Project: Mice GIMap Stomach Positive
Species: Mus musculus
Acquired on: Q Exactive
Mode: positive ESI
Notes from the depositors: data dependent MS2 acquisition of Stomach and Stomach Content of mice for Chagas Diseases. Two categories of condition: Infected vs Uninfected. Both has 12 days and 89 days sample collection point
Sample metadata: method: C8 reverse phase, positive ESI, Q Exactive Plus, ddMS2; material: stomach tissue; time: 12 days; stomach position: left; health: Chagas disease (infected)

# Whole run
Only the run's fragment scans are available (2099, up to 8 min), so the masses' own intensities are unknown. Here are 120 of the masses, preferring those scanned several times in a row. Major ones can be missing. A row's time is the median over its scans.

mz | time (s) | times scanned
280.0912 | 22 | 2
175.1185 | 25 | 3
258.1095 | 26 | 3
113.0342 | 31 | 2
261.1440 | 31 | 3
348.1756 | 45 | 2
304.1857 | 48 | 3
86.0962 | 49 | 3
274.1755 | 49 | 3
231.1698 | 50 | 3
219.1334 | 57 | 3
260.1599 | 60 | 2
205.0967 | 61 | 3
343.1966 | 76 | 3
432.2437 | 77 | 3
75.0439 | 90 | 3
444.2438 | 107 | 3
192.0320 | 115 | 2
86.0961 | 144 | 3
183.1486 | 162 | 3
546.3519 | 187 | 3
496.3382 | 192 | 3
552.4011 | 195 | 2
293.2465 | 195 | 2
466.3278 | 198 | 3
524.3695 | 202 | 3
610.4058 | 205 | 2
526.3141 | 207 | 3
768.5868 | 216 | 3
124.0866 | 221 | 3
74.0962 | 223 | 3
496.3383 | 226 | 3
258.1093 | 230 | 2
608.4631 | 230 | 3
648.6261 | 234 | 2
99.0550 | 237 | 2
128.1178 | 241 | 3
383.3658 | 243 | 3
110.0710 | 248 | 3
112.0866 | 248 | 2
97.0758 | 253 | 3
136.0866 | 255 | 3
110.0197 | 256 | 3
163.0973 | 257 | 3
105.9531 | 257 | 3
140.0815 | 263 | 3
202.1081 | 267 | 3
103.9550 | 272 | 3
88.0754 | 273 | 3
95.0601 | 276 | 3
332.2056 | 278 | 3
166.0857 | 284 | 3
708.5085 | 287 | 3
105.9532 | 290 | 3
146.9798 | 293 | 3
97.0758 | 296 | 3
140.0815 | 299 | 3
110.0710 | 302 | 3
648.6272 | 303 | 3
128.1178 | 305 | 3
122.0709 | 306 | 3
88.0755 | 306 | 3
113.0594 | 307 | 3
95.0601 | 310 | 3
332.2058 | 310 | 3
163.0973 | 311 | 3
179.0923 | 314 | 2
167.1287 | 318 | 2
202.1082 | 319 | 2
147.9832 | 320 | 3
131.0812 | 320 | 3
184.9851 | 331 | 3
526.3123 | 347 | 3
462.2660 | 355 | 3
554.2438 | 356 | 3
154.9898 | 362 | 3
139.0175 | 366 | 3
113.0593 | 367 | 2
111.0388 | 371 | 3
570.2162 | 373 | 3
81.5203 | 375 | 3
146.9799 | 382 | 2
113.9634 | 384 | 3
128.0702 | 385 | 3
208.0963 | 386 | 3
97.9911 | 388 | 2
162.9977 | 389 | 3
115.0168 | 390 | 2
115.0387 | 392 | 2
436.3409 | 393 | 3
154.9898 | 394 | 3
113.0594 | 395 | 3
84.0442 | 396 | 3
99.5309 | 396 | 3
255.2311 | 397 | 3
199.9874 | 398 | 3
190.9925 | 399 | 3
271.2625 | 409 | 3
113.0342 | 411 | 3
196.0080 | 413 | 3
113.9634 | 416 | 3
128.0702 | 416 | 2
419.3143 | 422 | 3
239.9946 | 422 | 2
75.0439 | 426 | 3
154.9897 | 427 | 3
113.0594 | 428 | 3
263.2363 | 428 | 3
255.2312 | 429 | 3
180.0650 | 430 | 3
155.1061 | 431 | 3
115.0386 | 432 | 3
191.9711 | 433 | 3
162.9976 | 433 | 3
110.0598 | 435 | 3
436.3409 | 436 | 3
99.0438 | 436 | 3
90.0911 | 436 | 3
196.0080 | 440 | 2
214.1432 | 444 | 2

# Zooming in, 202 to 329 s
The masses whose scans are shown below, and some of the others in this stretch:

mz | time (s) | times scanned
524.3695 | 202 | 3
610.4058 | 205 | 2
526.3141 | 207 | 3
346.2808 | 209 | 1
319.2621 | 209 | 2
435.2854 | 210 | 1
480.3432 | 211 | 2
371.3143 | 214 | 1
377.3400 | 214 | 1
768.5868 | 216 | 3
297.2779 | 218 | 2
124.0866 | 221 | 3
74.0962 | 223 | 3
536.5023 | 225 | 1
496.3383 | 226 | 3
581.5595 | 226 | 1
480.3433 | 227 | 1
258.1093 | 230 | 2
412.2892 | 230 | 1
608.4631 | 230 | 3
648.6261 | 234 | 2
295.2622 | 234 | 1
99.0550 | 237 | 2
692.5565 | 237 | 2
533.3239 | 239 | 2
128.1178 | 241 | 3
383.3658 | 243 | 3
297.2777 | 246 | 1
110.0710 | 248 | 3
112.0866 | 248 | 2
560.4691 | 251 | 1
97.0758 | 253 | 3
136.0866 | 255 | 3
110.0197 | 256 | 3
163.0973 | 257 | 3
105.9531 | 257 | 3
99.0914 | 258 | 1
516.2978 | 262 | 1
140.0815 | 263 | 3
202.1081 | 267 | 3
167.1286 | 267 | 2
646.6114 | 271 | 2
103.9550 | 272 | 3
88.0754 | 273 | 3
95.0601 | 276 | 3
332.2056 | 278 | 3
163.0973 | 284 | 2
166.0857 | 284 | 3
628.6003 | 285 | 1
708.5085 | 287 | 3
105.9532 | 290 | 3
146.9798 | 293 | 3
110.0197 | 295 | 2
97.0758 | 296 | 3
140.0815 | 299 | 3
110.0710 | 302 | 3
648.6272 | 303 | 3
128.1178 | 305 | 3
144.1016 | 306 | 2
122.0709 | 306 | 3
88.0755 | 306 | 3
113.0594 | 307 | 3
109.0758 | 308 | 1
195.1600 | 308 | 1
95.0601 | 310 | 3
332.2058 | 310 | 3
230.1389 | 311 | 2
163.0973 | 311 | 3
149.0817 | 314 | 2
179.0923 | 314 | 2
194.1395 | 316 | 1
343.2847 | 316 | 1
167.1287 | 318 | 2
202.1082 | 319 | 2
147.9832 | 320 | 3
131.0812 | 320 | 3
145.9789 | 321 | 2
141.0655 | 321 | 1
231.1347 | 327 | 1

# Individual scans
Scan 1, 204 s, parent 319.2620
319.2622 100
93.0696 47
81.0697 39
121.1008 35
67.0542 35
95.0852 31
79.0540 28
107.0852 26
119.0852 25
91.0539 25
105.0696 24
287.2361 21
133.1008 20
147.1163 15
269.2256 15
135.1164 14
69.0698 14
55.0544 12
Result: The ion is C21H35O2+. Confidence 1.00.
Peaks: 319.2622: precursor | 287.2361: C20H31O+ loss of CH4O | 269.2256: C20H29+ | 147.1163: C11H15+ loss of C10H20O2 | 135.1164: C10H15+ loss of C11H20O2 | 133.1008: C10H13+ loss of C11H22O2 | 121.1008: C9H13+ loss of C12H22O2 | 119.0852: C9H11+ | 107.0852: C8H11+ | 105.0696: C8H9+ | 95.0852: C7H11+ | 93.0696: C7H9+ | 91.0539: C7H7+ | 81.0697: C6H9+ | 79.0540: C6H7+ | 69.0698: C5H9+ | 67.0542: C5H7+ | 55.0544: C4H7+

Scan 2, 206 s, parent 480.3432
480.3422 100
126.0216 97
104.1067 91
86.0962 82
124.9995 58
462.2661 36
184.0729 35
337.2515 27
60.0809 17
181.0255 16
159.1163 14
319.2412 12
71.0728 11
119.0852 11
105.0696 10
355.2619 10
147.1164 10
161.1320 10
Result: Ion C24H51NO6P+, likely [M+H]+ of C24H50NO6P; structure open. This ion alone may not settle the call. Confidence 0.81.
Peaks: 480.3422: precursor | 184.0729: C5H15NO4P+ | 181.0255: C5H10O5P+ | 161.1320: C12H17+ | 159.1163: C12H15+ | 147.1164: C11H15+ | 124.9995: C2H6O4P+ | 119.0852: C9H11+ | 105.0696: C8H9+ | 104.1067: C5H14NO+ | 86.0962: C5H12N+ | 60.0809: C3H10N+

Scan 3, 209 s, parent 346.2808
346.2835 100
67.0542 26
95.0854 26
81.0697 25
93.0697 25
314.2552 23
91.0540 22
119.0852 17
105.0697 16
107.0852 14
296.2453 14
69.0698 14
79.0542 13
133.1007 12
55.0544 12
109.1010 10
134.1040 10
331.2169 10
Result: Mass differences fit CH4O to 314.2552. Fragments with one fitting formula: 133.1007 C10H13+, 119.0852 C9H11+, 109.1010 C8H13+, 107.0852 C8H11+, 105.0697 C8H9+, 95.0854 C7H11+, 93.0697 C7H9+, 91.0540 C7H7+, 81.0697 C6H9+, 79.0542 C6H7+, 69.0698 C5H9+, 67.0542 C5H7+, 55.0544 C4H7+. No confident formula. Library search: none.

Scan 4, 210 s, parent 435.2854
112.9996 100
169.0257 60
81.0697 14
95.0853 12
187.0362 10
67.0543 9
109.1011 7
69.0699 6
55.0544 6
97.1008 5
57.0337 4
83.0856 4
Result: Ion C22H44O6P+, likely [M+H]+ of C22H43O6P; structure open. Confidence 0.98.
Peaks: 187.0362: C4H12O6P+ | 169.0257: C4H10O5P+ | 112.9996: CH6O4P+ | 109.1011: C8H13+ | 97.1008: C7H13+ | 95.0853: C7H11+ | 83.0856: C6H11+ | 81.0697: C6H9+ | 69.0699: C5H9+ | 67.0543: C5H7+ | 57.0337: C3H5O+ | 55.0544: C4H7+
Chance of each structure for C22H43O6P [M+H]+: 0.15 CCCCCCCCC=CCCCCCCC=COCC(O)COP(=O)(O)OC (in silico) | 0.85 something else

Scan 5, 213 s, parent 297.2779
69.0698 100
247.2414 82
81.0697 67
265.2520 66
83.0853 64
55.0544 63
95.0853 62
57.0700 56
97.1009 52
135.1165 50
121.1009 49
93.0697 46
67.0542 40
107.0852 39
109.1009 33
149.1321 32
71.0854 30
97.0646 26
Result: The ion is C19H37O2+. Confidence 1.00. Class: Fatty Acyls. May be an in-source fragment.
Peaks: 265.2520: C18H33O+ loss of CH4O | 247.2414: C18H31+ | 149.1321: C11H17+ | 135.1165: C10H15+ | 121.1009: C9H13+ | 109.1009: C8H13+ loss of C11H24O2 | 107.0852: C8H11+ | 97.1009: C7H13+ | 97.0646: C6H9O+ | 95.0853: C7H11+ | 93.0697: C7H9+ | 83.0853: C6H11+ | 81.0697: C6H9+ | 71.0854: C5H11+ | 69.0698: C5H9+ | 67.0542: C5H7+ | 57.0700: C4H9+ | 55.0544: C4H7+

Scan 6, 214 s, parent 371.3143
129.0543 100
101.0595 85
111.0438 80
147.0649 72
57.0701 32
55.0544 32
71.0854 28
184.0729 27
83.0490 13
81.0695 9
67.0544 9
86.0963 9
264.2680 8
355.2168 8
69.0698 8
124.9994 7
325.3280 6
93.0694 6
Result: [M+H]+ of C22H42O4. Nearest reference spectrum Di(2-ethylhexyl) adipate, CCCCC(CC)COC(=O)CCCCC(=O)OCC(CC)CCCC; the fit is partial, so an isomer is as likely.
Peaks: 147.0649: C6H11O4+ | 129.0543: C6H9O3+ | 111.0438: C6H7O2+ | 101.0595: C5H9O2+ | 83.0490: C5H7O+ | 71.0854: C5H11+ | 57.0701: C4H9+ | 55.0544: C4H7+

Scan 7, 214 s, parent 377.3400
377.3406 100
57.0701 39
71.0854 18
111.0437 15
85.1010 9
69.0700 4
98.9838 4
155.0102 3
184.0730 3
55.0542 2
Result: Tentatively 5-Nonadecylresorcinol, CCCCCCCCCCCCCCCCCCCc1cc(O)cc(O)c1 or a related isomer (C25H44O2, [M+H]+). Confidence 0.58.
Peaks: 377.3406: precursor | 111.0437: C6H7O2+ | 85.1010: C6H13+ | 71.0854: C5H11+ | 69.0700: C5H9+ | 57.0701: C4H9+ | 55.0542: C4H7+

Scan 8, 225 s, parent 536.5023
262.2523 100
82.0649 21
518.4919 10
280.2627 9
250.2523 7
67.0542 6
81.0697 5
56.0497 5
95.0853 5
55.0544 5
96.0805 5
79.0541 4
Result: Ion C34H66NO3+, likely [M+H]+ of C34H65NO3; structure open. Confidence 0.99.
Peaks: 518.4919: C34H64NO2+ loss of H2O | 280.2627: C18H34NO+ | 262.2523: C18H32N+ | 250.2523: C17H32N+ | 96.0805: C6H10N+ | 95.0853: C7H11+ | 82.0649: C5H8N+ | 81.0697: C6H9+ | 79.0541: C6H7+ | 67.0542: C5H7+ | 56.0497: C3H6N+ | 55.0544: C4H7+

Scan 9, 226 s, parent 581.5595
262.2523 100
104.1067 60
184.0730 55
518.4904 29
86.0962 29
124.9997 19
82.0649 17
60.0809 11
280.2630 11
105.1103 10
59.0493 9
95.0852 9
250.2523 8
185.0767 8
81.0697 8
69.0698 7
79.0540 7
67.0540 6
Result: Fragments with one fitting formula: 104.1067 C5H14NO+, 95.0852 C7H11+, 86.0962 C5H12N+, 82.0649 C5H8N+, 81.0697 C6H9+, 79.0540 C6H7+, 69.0698 C5H9+, 67.0540 C5H7+, 60.0809 C3H10N+, 59.0493 C3H7O+. No confident formula. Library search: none.

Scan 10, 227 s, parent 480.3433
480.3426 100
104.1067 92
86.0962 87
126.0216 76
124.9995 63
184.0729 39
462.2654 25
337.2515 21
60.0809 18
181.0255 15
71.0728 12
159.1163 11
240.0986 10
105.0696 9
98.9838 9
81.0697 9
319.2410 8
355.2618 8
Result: Best ion formula, uncertain: C24H51NO6P+. This ion alone may not settle the call. Confidence 0.68.
Peaks: 480.3426: precursor | 240.0986: C8H19NO5P+ | 184.0729: C5H15NO4P+ | 181.0255: C5H10O5P+ | 159.1163: C12H15+ | 124.9995: C2H6O4P+ | 105.0696: C8H9+ | 104.1067: C5H14NO+ | 98.9838: H4O4P+ | 86.0962: C5H12N+ | 81.0697: C6H9+ | 60.0809: C3H10N+

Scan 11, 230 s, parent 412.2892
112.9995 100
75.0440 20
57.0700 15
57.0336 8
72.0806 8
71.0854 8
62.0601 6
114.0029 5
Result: Fragments with one fitting formula: 75.0440 C3H7O2+, 72.0806 C4H10N+, 71.0854 C5H11+, 62.0601 C2H8NO+, 57.0700 C4H9+, 57.0336 C3H5O+. No confident formula. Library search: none.

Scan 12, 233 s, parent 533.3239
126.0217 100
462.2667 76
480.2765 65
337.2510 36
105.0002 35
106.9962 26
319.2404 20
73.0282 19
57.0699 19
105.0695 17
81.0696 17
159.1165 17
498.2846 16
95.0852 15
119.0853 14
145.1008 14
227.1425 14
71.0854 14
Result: Formula C26H45NO7S, ion [M+NH4]+. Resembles Taurocholic acid (CC(CCC(=O)NCCS(=O)(=O)O)C1CCC2C3C(O)CC4CC(O)CCC4(C)C3CC(O)C12C) but not peak for peak; possibly an isomer.
Peaks: 480.2765: C26H42NO5S+ loss of 2 H2O + NH3 | 462.2667: C26H40NO4S+ | 227.1425: C16H19O+ | 159.1165: C12H15+ | 145.1008: C11H13+ | 126.0217: C2H8NO3S+ | 119.0853: C9H11+ | 105.0695: C8H9+ | 95.0852: C7H11+ | 81.0696: C6H9+ | 57.0699: C4H9+

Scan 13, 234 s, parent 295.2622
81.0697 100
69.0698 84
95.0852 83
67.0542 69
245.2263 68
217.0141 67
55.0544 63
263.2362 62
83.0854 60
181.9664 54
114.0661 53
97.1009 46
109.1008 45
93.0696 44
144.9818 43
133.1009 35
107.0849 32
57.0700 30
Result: The ion is best explained as C19H35O2+.
Peaks: 263.2362: C18H31O+ loss of CH4O | 245.2263: C18H29+ | 133.1009: C10H13+ | 109.1008: C8H13+ loss of C11H22O2 | 107.0849: C8H11+ loss of C11H24O2 | 97.1009: C7H13+ loss of C12H22O2 | 95.0852: C7H11+ | 93.0696: C7H9+ | 83.0854: C6H11+ | 81.0697: C6H9+ | 69.0698: C5H9+ | 67.0542: C5H7+ | 57.0700: C4H9+ | 55.0544: C4H7+

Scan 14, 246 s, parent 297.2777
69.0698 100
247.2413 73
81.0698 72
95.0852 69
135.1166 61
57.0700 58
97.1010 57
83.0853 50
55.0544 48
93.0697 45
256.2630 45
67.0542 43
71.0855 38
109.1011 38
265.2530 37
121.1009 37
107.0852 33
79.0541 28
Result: A weak lead: FA 18:1 methyl ester, C19H36O2, [M+H]+. Confidence 0.64.
Peaks: 247.2413: C18H31+ | 135.1166: C10H15+ | 121.1009: C9H13+ | 109.1011: C8H13+ loss of C11H24O2 | 107.0852: C8H11+ | 97.1010: C7H13+ | 95.0852: C7H11+ | 93.0697: C7H9+ | 83.0853: C6H11+ | 81.0698: C6H9+ | 79.0541: C6H7+ | 71.0855: C5H11+ | 69.0698: C5H9+ | 67.0542: C5H7+ | 57.0700: C4H9+ | 55.0544: C4H7+

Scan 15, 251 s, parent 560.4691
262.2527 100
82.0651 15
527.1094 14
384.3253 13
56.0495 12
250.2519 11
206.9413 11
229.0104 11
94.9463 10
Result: Ranked ion formulas (unconfirmed): C32H66NO4S+ 0.68. Assuming C32H66NO4S+: fragment formulas: 262.2527 C18H32N+, 250.2519 C17H32N+, 82.0651 C5H8N+, 56.0495 C3H6N+. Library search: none.

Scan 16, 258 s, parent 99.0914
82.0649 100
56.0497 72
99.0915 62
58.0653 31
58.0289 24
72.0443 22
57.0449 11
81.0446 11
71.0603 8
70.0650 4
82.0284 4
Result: The ion is C5H11N2+. Confidence 0.99.
Peaks: 99.0915: precursor | 82.0649: C5H8N+ loss of NH3 | 71.0603: C3H7N2+ loss of C2H4 | 70.0650: C4H8N+ loss of CH3N | 58.0653: C3H8N+ loss of C2H3N | 57.0449: C2H5N2+ loss of C3H6 | 56.0497: C3H6N+ loss of C2H5N

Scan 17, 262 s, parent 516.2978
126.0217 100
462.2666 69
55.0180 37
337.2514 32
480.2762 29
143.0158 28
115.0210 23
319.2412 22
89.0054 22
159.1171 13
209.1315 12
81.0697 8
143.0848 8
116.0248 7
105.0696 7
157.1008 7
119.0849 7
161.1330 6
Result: Ion C26H46NO7S+, likely [M+H]+ of C26H45NO7S; structure open. Confidence 0.99.
Peaks: 480.2762: C26H42NO5S+ loss of 2 H2O | 462.2666: C26H40NO4S+ loss of 3 H2O | 337.2514: C24H33O+ | 319.2412: C24H31+ | 209.1315: C16H17+ | 161.1330: C12H17+ | 159.1171: C12H15+ | 157.1008: C12H13+ | 143.0848: C11H11+ | 143.0158: C6H7O2S+ | 126.0217: C2H8NO3S+ | 119.0849: C9H11+ | 115.0210: C5H7OS+ | 105.0696: C8H9+ | 89.0054: C3H5OS+ | 81.0697: C6H9+ | 55.0180: C3H3O+
Chance of each structure for C26H45NO7S [M+H]+: 0.10 taurohyocholic acid, CC(CCC(=O)NCCS(=O)(=O)O)C1CCC2C3C(O)C(O)C4CC(O)CCC4(C)C3CCC12C | 0.07 CC(CCC(=O)NCCS(=O)(=O)O)C1CCC2C3(O)CCC4CC(O)CCC4(C)C3CC(O)C12C | 0.04 Taurocholic acid, CC(CCC(=O)NCCS(=O)(=O)O)C1CCC2C3C(O)CC4CC(O)CCC4(C)C3CC(O)C12C | 0.79 something else

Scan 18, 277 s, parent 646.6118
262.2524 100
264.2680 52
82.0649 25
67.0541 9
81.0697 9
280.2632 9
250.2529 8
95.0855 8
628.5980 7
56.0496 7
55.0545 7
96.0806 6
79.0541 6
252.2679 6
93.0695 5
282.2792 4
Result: Fragments are those of a ceramide. Mass fits Cer 42:3;O2, C42H79NO3, as [M+H]+.
Peaks: 282.2792: C18H36NO+ | 280.2632: C18H34NO+ | 264.2680: C18H34N+ | 262.2524: C18H32N+ | 252.2679: C17H34N+ | 250.2529: C17H32N+ | 96.0806: C6H10N+ | 95.0855: C7H11+ | 93.0695: C7H9+ | 82.0649: C5H8N+ | 81.0697: C6H9+ | 79.0541: C6H7+ | 67.0541: C5H7+ | 56.0496: C3H6N+ | 55.0545: C4H7+

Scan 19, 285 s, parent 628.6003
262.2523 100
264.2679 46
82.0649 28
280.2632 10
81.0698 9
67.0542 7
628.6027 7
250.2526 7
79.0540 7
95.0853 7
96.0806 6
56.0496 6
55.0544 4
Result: Fragments are those of a ceramide. Mass fits Cer 42:3;O2, C42H79NO3, as [M+H-H2O]+.
Peaks: 628.6027: precursor | 280.2632: C18H34NO+ | 264.2679: C18H34N+ | 262.2523: C18H32N+ | 250.2526: C17H32N+ | 96.0806: C6H10N+ | 95.0853: C7H11+ | 82.0649: C5H8N+ | 81.0698: C6H9+ | 79.0540: C6H7+ | 67.0542: C5H7+ | 56.0496: C3H6N+ | 55.0544: C4H7+

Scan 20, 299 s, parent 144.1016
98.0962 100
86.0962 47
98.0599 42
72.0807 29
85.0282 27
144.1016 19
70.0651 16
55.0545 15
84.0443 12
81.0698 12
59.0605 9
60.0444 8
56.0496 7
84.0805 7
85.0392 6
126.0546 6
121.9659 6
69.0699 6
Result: The ion is C7H14NO2+. Confidence 1.00.
Peaks: 144.1016: precursor | 98.0962: C6H12N+ loss of CH2O2 | 98.0599: C5H8NO+ loss of C2H6O | 86.0962: C5H12N+ loss of C2H2O2 | 85.0282: C4H5O2+ loss of C3H9N | 84.0805: C5H10N+ loss of C2H4O2 | 84.0443: C4H6NO+ loss of C3H8O | 81.0698: C6H9+ loss of CH5NO2 | 72.0807: C4H10N+ loss of C3H4O2 | 70.0651: C4H8N+ loss of C3H6O2 | 69.0699: C5H9+ loss of C2H5NO2 | 60.0444: C2H6NO+ loss of C5H8O | 56.0496: C3H6N+ loss of C4H8O2 | 55.0545: C4H7+ loss of C3H7NO2

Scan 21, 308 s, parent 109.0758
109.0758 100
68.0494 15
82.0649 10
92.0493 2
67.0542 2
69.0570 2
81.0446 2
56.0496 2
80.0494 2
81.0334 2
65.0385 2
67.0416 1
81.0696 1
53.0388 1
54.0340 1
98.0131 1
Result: The ion is C6H9N2+. Confidence 1.00.
Peaks: 109.0758: precursor | 92.0493: C6H6N+ loss of NH3 | 82.0649: C5H8N+ loss of HCN | 81.0446: C4H5N2+ loss of C2H4 | 80.0494: C5H6N+ loss of CH3N | 68.0494: C4H6N+ loss of C2H3N | 67.0542: C5H7+ loss of CH2N2 | 65.0385: C5H5+ loss of CH4N2 | 56.0496: C3H6N+ loss of C3H3N | 54.0340: C3H4N+ loss of C3H5N | 53.0388: C4H5+ loss of C2H4N2

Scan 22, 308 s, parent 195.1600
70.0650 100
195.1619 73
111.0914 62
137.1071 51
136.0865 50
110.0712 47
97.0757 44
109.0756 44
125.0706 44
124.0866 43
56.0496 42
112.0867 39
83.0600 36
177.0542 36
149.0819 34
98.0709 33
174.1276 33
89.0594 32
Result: Mass differences fit C3H9N to 136.0865. Ranked ion formulas (unconfirmed): C10H19N4+ 0.86. Top candidate: [M+H]+ of C10H18N4. Assuming C10H19N4+: assigned ions: 137.1071 C8H13N2+, 136.0865 C7H10N3+, 124.0866 C6H10N3+, 112.0867 C5H10N3+, 111.0914 C6H11N2+, 110.0712 C5H8N3+, 109.0756 C6H9N2+, 98.0709 C4H8N3+, 97.0757 C5H9N2+, 83.0600 C4H7N2+, 70.0650 C4H8N+, 56.0496 C3H6N+. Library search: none.

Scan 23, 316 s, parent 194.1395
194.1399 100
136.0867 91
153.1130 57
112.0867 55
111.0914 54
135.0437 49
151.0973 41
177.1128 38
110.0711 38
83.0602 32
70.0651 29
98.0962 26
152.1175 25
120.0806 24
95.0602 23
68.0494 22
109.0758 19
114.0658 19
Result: Best ion formula, uncertain: C9H16N5+. Confidence 0.83.
Peaks: 194.1399: precursor | 153.1130: C7H13N4+ loss of C2H3N | 152.1175: C8H14N3+ loss of CH2N2 | 151.0973: C7H11N4+ loss of C2H5N | 136.0867: C7H10N3+ loss of C2H6N2 | 112.0867: C5H10N3+ loss of C4H6N2 | 111.0914: C6H11N2+ loss of C3H5N3 | 110.0711: C5H8N3+ loss of C4H8N2 | 109.0758: C6H9N2+ loss of C3H7N3 | 98.0962: C6H12N+ loss of C3H4N4 | 95.0602: C5H7N2+ loss of C4H9N3 | 83.0602: C4H7N2+ loss of C5H9N3 | 70.0651: C4H8N+ loss of C5H8N4 | 68.0494: C4H6N+ loss of C5H10N4

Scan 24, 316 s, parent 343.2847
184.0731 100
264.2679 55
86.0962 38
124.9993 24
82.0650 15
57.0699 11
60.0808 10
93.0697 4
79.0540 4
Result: Fragments with one fitting formula: 86.0962 C5H12N+, 82.0650 C5H8N+, 60.0808 C3H10N+, 57.0699 C4H9+. No confident formula. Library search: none.

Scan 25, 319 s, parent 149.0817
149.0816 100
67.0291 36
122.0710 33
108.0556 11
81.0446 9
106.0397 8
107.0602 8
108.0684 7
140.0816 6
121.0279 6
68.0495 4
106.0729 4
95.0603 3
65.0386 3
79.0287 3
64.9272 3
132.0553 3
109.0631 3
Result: The ion is C7H9N4+. Confidence 1.00.
Peaks: 149.0816: precursor | 132.0553: C7H6N3+ loss of NH3 | 122.0710: C6H8N3+ loss of HCN | 108.0684: C6H8N2+• | 108.0556: C5H6N3+ loss of C2H3N | 107.0602: C6H7N2+ loss of CH2N2 | 106.0397: C5H4N3+ loss of C2H5N | 95.0603: C5H7N2+ loss of C2H2N2 | 81.0446: C4H5N2+ loss of C3H4N2 | 79.0287: C4H3N2+ loss of C3H6N2 | 68.0495: C4H6N+ loss of C3H3N3 | 67.0291: C3H3N2+ loss of C4H6N2 | 65.0386: C5H5+ loss of C2H4N4

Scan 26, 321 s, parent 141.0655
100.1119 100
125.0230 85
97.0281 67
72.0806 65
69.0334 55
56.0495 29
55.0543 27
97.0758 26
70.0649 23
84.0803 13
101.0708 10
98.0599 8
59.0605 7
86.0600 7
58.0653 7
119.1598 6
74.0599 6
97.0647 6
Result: Best ion formula, uncertain: C6H9N2O2+. Much of the strong signal is not assigned to this ion.

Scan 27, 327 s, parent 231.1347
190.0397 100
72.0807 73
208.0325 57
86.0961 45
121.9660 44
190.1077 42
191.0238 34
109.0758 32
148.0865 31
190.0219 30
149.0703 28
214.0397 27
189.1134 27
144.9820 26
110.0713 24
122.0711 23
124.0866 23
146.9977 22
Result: Fragments with one fitting formula: 148.0865 C8H10N3+, 124.0866 C6H10N3+, 122.0711 C6H8N3+, 110.0713 C5H8N3+, 109.0758 C6H9N2+, 86.0961 C5H12N+, 72.0807 C4H10N+. No confident formula. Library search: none.

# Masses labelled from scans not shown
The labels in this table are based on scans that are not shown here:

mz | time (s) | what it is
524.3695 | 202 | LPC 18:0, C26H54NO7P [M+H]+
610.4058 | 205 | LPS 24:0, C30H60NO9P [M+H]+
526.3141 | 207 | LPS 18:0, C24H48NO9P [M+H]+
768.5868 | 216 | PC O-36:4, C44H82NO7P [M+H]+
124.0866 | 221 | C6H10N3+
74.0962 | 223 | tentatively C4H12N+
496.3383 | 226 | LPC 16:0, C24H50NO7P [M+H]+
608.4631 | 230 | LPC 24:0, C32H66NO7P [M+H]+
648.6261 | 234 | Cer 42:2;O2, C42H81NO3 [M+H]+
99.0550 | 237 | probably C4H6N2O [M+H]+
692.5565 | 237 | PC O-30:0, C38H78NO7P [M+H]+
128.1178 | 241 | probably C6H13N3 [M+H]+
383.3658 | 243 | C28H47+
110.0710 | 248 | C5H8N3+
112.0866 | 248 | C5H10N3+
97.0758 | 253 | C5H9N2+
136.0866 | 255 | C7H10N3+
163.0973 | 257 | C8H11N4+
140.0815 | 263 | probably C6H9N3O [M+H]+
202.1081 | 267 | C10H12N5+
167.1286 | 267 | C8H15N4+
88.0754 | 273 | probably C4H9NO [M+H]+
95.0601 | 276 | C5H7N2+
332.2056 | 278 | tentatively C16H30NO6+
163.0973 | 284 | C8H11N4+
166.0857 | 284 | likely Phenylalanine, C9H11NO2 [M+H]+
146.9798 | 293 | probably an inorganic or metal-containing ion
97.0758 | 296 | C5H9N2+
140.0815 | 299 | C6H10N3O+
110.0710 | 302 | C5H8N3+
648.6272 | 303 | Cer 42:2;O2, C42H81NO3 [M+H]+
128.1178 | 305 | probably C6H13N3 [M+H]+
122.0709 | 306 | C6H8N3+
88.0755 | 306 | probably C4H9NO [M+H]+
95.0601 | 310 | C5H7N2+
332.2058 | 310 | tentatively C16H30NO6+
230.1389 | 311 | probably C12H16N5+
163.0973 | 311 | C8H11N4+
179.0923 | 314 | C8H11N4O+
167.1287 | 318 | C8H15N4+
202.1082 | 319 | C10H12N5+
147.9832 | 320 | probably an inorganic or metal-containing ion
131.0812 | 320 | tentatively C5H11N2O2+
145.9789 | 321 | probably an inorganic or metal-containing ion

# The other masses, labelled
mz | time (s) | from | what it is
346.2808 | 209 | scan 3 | unassigned
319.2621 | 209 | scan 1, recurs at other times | C21H35O2+ (perhaps background, or a peak's tail)
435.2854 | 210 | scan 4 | probably C22H43O6P [M+H]+
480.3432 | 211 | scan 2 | probably C24H50NO6P [M+H]+
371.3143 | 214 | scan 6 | tentatively Di(2-ethylhexyl) adipate or an isomer, C22H42O4 [M+H]+, usually a lab contaminant
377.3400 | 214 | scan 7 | tentatively 5-Nonadecylresorcinol or an isomer, C25H44O2 [M+H]+
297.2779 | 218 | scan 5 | C19H37O2+
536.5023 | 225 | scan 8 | probably C34H65NO3 [M+H]+
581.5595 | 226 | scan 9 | unassigned
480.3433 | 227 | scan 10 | tentatively C24H51NO6P+
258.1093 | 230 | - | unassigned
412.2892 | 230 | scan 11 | unassigned
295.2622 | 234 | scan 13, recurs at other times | C19H35O2+ (perhaps background, or a peak's tail)
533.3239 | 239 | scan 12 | tentatively Taurocholic acid or an isomer, C26H45NO7S [M+NH4]+
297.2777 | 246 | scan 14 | tentatively FA 18:1 methyl ester, C19H36O2 [M+H]+
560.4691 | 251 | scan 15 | unassigned
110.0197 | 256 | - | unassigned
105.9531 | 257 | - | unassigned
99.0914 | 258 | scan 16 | C5H11N2+
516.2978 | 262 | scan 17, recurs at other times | probably C26H45NO7S [M+H]+ (perhaps background, or a peak's tail)
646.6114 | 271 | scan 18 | Cer 42:3;O2, C42H79NO3 [M+H]+
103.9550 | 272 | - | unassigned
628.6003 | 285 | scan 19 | Cer 42:3;O2, C42H79NO3 [M+H-H2O]+
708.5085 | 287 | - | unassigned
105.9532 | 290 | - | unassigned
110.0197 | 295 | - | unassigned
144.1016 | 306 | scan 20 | C7H14NO2+
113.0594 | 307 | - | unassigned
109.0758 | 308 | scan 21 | C6H9N2+
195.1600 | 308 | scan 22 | unassigned
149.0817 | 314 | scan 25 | C7H9N4+
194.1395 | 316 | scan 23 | tentatively C9H16N5+
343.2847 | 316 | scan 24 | unassigned
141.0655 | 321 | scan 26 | tentatively C6H9N2O2+ (the spectrum may be mixed)
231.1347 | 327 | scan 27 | unassigned